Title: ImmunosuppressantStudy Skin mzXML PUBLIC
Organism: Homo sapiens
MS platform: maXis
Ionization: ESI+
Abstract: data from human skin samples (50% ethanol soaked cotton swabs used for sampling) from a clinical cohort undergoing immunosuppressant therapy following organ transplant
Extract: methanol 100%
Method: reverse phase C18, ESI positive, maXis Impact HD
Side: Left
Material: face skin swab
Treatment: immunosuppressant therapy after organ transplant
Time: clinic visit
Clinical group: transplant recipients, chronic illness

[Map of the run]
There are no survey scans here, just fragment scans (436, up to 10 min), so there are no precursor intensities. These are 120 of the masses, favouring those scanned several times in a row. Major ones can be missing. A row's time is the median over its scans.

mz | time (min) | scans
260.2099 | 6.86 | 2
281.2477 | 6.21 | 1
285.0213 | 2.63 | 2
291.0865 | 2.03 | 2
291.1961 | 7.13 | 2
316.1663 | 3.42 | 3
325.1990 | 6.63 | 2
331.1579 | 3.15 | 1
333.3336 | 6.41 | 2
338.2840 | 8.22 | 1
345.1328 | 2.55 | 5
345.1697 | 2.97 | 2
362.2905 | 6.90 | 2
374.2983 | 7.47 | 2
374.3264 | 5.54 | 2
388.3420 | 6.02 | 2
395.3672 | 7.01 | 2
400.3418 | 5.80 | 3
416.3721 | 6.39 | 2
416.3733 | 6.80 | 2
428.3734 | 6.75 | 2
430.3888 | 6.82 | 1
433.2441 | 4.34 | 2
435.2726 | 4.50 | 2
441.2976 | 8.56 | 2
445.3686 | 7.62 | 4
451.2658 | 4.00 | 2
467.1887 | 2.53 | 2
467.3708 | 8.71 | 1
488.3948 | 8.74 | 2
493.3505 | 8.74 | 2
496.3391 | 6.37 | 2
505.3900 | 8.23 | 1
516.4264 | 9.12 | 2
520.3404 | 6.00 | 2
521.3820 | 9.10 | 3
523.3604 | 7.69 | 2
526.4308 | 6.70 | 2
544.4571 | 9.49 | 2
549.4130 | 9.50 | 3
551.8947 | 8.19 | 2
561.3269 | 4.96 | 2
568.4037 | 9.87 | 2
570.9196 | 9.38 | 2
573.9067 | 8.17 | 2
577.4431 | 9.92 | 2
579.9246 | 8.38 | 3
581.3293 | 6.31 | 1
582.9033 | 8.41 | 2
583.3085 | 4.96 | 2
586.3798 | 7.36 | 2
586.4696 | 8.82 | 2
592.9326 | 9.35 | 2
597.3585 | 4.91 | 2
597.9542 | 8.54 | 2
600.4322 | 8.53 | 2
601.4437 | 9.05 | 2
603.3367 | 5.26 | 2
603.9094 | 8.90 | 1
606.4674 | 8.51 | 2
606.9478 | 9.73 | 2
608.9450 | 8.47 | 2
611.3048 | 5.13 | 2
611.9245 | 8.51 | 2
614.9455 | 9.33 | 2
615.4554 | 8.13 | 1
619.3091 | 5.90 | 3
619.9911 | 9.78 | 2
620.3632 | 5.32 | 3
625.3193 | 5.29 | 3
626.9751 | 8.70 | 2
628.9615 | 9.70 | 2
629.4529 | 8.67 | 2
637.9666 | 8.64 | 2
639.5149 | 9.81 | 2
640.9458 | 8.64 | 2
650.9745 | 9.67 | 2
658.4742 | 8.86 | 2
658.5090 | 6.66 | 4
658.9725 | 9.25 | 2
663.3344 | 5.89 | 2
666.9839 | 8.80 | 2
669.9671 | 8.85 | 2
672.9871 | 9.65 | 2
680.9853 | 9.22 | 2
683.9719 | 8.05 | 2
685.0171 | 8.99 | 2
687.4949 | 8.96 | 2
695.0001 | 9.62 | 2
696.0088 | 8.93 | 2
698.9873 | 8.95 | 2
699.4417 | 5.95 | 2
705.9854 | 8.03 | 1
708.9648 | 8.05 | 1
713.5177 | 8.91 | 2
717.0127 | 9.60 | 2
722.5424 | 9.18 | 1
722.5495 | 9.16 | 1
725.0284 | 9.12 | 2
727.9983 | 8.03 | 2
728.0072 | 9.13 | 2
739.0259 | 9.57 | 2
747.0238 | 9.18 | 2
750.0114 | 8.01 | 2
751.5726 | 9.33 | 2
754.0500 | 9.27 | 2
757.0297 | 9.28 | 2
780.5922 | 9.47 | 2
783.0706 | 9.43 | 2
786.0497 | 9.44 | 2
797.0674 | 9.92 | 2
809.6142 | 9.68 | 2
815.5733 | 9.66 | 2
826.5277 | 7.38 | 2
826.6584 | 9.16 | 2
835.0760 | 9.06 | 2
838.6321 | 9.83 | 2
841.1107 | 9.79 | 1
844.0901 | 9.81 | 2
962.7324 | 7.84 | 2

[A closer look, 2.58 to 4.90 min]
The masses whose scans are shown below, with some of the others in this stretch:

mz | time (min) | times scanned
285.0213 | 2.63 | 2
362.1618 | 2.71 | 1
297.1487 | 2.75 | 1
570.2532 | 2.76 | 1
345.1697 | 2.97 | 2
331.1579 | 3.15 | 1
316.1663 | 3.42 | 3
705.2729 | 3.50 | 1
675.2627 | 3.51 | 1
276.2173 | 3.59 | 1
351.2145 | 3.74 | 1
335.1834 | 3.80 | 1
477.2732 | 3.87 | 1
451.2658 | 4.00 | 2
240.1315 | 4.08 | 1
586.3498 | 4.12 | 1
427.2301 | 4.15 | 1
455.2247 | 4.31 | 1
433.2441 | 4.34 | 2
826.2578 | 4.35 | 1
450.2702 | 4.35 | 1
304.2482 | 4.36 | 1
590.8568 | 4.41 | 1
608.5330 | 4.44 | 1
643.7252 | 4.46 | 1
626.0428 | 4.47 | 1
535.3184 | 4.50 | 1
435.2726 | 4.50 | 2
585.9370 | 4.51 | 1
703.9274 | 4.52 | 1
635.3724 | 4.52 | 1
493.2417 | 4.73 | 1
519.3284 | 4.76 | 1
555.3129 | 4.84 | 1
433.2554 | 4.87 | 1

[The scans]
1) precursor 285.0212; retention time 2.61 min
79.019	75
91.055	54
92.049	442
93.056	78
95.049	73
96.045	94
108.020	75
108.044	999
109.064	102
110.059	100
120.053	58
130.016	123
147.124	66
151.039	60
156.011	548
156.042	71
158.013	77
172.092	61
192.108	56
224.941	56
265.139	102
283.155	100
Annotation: Likely Sulfachloropyridazine, Nc1ccc(S(=O)(=O)Nc2ccc(Cl)nn2)cc1 (C10H9ClN4O2S, [M+H]+).
Assigned peaks:
  156.011 C6H6NO2S+ (piece *S(=O)(=O)c1ccc(N)cc1)
  130.016 C4H5ClN3+ (piece *Nc1ccc(Cl)nn1)
  110.059 C4H6N4+•
  109.064 C7H9O+ (loss of C3HClN4OS)
  108.044 C6H6NO+ (loss of C4H4ClN3OS)
  96.045 C5H6NO+ (loss of C5H4ClN3OS)
  95.049 C6H7O+ (loss of C4H3ClN4OS)
  92.049 C6H6N+ (piece *c1ccc(N)cc1)
  91.055 C7H7+ (loss of C3H3ClN4O2S)
  79.019 C5H3O+
Possible structures for C10H9ClN4O2S [M+H]+ (probability):
  Sulfachloropyridazine, Nc1ccc(S(=O)(=O)Nc2ccc(Cl)nn2)cc1 (0.85)
  Sulfaclozine, Nc1ccc(S(=O)(=O)Nc2cncc(Cl)n2)cc1 (0.05)
  none of these (0.10)

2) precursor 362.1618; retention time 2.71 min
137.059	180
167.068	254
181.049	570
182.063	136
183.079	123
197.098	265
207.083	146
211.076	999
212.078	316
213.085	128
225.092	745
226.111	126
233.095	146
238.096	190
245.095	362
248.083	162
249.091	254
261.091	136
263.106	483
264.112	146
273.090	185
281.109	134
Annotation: Formula: undetermined. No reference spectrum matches.

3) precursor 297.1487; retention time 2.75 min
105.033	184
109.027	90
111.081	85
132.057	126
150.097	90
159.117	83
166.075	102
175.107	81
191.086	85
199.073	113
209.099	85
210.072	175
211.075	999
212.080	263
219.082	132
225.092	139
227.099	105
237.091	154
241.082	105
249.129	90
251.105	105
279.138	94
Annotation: Composition C19H21O3+; not identified further.
Assigned peaks:
  279.138 C19H19O2+ (loss of H2O)
  251.105 C17H15O2+ (loss of C2H6O)
  249.129 C18H17O+ (loss of CH4O2)
  237.091 C16H13O2+ (loss of C3H8O)
  225.092 C15H13O2+ (loss of C4H8O)
  211.075 C14H11O2+ (loss of C5H10O)
  191.086 C15H11+ (loss of C4H10O3)
  159.117 C12H15+ (loss of C7H6O3)
  132.057 C9H8O+•
  111.081 C7H11O+ (loss of C12H10O2)
  105.033 C7H5O+ (loss of C12H16O2)

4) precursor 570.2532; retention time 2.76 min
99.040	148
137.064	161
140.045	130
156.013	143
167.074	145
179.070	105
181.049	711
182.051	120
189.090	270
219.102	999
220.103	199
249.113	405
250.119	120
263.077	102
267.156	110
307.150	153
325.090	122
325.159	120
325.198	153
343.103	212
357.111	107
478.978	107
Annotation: Likely formula C27H36O12 ([M+NH4]+, ion C27H40NO12+).
Assigned peaks:
  343.103 C15H19O9+
  325.090 C15H17O8+
  307.150 C24H19+
  263.077 C10H15O8+
  250.119 C14H18O4+•
  249.113 C14H17O4+
  219.102 C13H15O3+
  189.090 C12H13O2+
  181.049 C9H9O4+
  179.070 C10H11O3+
  167.074 C12H9N+•
  156.013 C2H6NO7+

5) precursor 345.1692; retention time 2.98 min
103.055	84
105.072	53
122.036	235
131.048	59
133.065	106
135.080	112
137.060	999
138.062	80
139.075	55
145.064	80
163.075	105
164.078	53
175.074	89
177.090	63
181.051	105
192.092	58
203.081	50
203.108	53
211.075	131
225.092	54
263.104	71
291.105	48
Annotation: Likely formula C20H24O5 ([M+H]+, ion C20H25O5+).
Assigned peaks:
  225.092 C15H13O2+ (loss of C5H12O3)
  211.075 C14H11O2+ (loss of C6H14O3)
  181.051 C9H9O4+ (loss of C11H16O)
  177.090 C11H13O2+ (loss of C9H12O3)
  163.075 C10H11O2+ (loss of C10H14O3)
  145.064 C10H9O+
  139.075 C8H11O2+
  137.060 C8H9O2+
  135.080 C9H11O+
  133.065 C9H9O+
  122.036 C7H6O2+•
  103.055 C8H7+
Possible structures (probability):
  3,4-Divanillyltetrahydrofuran, COc1cc(CC2COCC2Cc2ccc(O)c(OC)c2)ccc1O as [M+H]+ (0.41)
  Secoisolariciresinol, COc1cc(CC(CO)C(CO)Cc2ccc(O)c(OC)c2)ccc1O as [M+H-H2O]+ (0.15)
  C=C(Cc1ccc(O)c(OC)c1)C(CO)Cc1ccc(O)c(OC)c1 as [M+H]+ (0.05)
  CC=Cc1cc(OC)c(O)c(C(CO)Cc2ccc(O)c(OC)c2)c1 as [M+H]+ (0.03)
  none of these (0.36)

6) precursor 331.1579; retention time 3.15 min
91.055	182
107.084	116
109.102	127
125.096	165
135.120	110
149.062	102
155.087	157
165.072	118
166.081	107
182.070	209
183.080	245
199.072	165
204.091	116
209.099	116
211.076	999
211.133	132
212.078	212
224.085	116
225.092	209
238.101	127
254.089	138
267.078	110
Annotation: Small ions: 155.087 C12H11+, 109.102 C8H13+, 91.055 C7H7+. Commonly read as 91.055 (benzyl or tropylium), though other structures fit. Formula: undetermined. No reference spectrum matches.

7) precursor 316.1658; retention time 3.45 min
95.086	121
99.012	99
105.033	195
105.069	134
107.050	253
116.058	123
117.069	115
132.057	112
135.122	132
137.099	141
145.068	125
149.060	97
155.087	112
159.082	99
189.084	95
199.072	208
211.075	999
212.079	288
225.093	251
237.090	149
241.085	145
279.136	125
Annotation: Small ions: 107.050 C7H7O+, 105.069 C8H9+, 95.086 C7H11+. Formula candidates: C17H22N3O3+ 0.42. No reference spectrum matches.

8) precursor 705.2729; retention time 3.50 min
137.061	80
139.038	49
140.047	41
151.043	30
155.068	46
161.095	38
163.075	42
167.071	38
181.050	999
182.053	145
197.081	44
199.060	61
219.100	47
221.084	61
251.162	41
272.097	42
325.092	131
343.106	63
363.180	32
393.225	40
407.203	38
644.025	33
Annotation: Likely formula C35H44O15 ([M+H]+, ion C35H45O15+). This scan alone may not settle the call.
Assigned peaks:
  393.225 C22H33O6+
  325.092 C15H17O8+
  199.060 C9H11O5+
  197.081 C10H13O4+
  181.050 C9H9O4+
  163.075 C10H11O2+
Possible structures for C35H44O15 [M+H]+ (probability):
  COc1cc(CC(CO)C(CO)Cc2ccc(OC3OC(COC(=O)c4cc(OC)c(O)c(OC)c4)C(O)C(O)C3O)c(OC)c2)ccc1O (in silico) (0.13)
  none of these (0.87)

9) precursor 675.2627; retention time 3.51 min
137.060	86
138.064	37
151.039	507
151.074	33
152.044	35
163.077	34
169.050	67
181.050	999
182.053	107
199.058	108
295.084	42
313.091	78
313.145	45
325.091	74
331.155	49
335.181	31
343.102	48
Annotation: Tentatively COc1cc(CC(CO)C(CO)Cc2ccc(OC3OC(COC(=O)c4ccc(O)c(OC)c4)C(O)C(O)C3O)c(OC)c2)ccc1O or a related isomer (C34H42O14, [M+H]+).
Assigned peaks:
  343.102 C15H19O9+
  331.155 C19H23O5+
  325.091 C15H17O8+
  313.145 C19H21O4+
  313.091 C14H17O8+
  181.050 C9H9O4+
  169.050 C8H9O4+
  151.039 C8H7O3+
  137.060 C8H9O2+

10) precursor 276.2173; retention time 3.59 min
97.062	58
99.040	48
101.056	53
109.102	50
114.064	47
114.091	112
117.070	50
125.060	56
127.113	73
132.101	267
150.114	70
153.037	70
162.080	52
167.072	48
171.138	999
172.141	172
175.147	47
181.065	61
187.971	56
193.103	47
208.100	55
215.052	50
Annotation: Likely formula C14H29NO4 ([M+H]+, ion C14H30NO4+).
Assigned peaks:
  171.138 C10H19O2+ (loss of C4H11NO2)
  132.101 C6H14NO2+ (loss of C8H16O2)
  127.113 C8H15O+ (loss of C6H15NO3)
  125.060 C7H9O2+
  117.070 C9H9+
  114.091 C6H12NO+ (loss of C8H18O3)
  109.102 C8H13+
Possible structures (probability):
  2-[2-(2-aminoethoxy)ethoxy]ethyl octanoate, CCCCCCCC(=O)OCCOCCOCCN as [M+H]+ (0.21)
  2-butanoyloxyethyl octanoate, CCCCCCCC(=O)OCCOC(=O)CCC as [M+NH4]+ (0.08)
  none of these (0.71)

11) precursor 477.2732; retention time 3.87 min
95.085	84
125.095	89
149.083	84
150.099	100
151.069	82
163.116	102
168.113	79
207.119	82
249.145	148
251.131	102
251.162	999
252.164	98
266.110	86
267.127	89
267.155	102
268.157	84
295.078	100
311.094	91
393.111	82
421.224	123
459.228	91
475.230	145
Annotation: Small ions: 95.085 C7H11+. Formula: undetermined. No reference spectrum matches.

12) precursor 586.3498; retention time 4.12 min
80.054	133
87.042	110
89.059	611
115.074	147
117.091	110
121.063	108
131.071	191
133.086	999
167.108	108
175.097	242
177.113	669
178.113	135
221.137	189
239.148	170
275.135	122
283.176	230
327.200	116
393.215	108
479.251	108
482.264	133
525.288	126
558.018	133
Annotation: Small ions: 131.071 C6H11O3+, 89.059 C4H9O2+. Commonly read as 89.059 (polyethylene glycol unit), though other structures fit. Formula: undetermined. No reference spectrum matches.

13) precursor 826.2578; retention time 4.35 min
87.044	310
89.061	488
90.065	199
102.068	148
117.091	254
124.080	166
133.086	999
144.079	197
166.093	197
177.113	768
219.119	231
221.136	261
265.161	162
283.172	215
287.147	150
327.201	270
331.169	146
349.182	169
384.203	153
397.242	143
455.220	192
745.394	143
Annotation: Small ions: 89.061 C4H9O2+, 87.044 C4H7O2+. Commonly read as 89.061 (polyethylene glycol unit), though other structures fit. Formula: undetermined. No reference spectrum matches.

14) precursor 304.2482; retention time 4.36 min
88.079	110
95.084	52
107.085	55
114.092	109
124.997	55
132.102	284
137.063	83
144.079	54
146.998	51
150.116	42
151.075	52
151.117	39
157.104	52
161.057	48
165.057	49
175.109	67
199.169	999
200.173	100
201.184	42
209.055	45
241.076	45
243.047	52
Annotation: Likely formula C16H33NO4 ([M+H]+, ion C16H34NO4+). Class: Fatty Acyls.
Assigned peaks:
  201.184 C12H25O2+ (loss of C4H9NO2)
  199.169 C12H23O2+ (loss of C4H11NO2)
  151.075 C9H11O2+
  132.102 C6H14NO2+ (loss of C10H20O2)
  114.092 C6H12NO+ (loss of C10H22O3)
  107.085 C8H11+
Possible structures for C16H33NO4 [M+H]+ (probability):
  2-[bis(2-hydroxyethyl)amino]ethyl decanoate, CCCCCCCCCC(=O)OCCN(CCO)CCO (0.36)
  none of these (0.64)

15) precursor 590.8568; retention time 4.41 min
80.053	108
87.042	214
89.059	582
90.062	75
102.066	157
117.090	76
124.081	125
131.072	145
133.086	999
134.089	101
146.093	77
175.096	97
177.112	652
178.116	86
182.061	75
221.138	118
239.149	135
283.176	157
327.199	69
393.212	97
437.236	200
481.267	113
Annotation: Small ions: 89.059 C4H9O2+. Commonly read as 89.059 (polyethylene glycol unit), though other structures fit. Formula: undetermined. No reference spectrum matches.

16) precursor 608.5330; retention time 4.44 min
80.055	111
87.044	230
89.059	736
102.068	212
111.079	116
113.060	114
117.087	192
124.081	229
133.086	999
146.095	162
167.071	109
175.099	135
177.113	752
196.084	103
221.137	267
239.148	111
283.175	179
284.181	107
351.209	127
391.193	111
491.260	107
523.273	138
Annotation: Small ions: 113.060 C6H9O2+, 89.059 C4H9O2+, 87.044 C4H7O2+. Commonly read as 89.059 (polyethylene glycol unit), though other structures fit. Formula: undetermined. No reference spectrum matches.

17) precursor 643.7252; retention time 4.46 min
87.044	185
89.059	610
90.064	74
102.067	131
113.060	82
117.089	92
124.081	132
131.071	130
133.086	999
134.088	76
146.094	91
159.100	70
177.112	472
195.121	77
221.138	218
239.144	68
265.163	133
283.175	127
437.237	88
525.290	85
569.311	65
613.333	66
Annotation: Small ions: 131.071 C6H11O3+, 89.059 C4H9O2+, 87.044 C4H7O2+. Commonly read as 89.059 (polyethylene glycol unit), though other structures fit. Formula: undetermined. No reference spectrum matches.

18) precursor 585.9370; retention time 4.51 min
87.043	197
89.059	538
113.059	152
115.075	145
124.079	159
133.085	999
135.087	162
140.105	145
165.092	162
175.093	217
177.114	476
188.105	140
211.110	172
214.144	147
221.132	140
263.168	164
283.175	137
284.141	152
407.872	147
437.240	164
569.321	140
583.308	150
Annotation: Small ions: 89.059 C4H9O2+. Commonly read as 89.059 (polyethylene glycol unit), though other structures fit. Formula: undetermined. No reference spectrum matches.

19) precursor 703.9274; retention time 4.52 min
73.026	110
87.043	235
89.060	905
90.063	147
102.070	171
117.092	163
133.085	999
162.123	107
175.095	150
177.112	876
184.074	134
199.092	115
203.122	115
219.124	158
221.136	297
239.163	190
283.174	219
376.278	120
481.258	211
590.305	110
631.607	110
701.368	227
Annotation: Small ions: 162.123 C6H16N3O2+, 89.060 C4H9O2+, 87.043 C4H7O2+. Commonly read as 89.060 (polyethylene glycol unit), though other structures fit. Formula: undetermined. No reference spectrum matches.

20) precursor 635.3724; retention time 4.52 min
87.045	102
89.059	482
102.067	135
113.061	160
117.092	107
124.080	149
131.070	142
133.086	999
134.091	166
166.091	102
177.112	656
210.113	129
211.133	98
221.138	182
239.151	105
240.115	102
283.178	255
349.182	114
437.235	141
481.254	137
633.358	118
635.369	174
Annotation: Small ions: 113.061 C6H9O2+, 89.059 C4H9O2+, 87.045 C4H7O2+. Commonly read as 89.059 (polyethylene glycol unit), though other structures fit. Formula: undetermined. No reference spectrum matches.

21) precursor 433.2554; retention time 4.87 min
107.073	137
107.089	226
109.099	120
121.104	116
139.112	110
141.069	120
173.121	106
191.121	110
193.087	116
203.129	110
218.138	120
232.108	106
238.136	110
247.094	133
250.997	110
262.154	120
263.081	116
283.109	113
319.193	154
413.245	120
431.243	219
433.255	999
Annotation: Best ion formula, uncertain: C23H38NaO6+.

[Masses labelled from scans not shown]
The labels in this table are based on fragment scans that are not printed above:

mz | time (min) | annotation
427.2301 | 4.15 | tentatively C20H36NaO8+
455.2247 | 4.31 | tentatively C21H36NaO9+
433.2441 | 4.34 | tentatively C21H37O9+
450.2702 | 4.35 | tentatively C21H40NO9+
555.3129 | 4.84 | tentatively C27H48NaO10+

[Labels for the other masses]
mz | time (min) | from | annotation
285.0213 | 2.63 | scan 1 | likely Sulfachloropyridazine, C10H9ClN4O2S [M+H]+, often an added standard
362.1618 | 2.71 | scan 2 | not assigned
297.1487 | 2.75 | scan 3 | C19H21O3+
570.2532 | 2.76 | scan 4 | probably C27H36O12 [M+NH4]+
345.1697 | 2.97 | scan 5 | probably C20H24O5 [M+H]+
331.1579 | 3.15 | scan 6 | not assigned
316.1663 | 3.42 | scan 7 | not assigned
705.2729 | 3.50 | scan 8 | probably C35H44O15 [M+H]+
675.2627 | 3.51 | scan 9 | tentatively COc1cc(CC(CO)C(CO)Cc2ccc(OC3OC(COC(=O)c4ccc(O)c(OC)c4)C(O)C(O)C3O)c(OC)c2)ccc1O or an isomer, C34H42O14 [M+H]+
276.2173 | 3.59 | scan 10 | probably C14H29NO4 [M+H]+
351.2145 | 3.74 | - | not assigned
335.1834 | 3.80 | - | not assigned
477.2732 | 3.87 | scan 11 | not assigned
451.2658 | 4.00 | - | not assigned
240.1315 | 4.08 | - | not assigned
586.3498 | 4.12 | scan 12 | not assigned
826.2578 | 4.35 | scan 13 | not assigned
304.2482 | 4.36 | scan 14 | probably C16H33NO4 [M+H]+
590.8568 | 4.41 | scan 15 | not assigned
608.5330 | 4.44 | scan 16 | not assigned
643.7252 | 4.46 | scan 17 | not assigned
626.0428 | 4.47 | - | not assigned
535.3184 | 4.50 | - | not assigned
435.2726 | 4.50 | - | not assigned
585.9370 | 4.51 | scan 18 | not assigned
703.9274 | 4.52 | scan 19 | not assigned
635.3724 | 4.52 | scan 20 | not assigned
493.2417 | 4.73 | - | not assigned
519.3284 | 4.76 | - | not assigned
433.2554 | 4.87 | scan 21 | tentatively C23H38NaO6+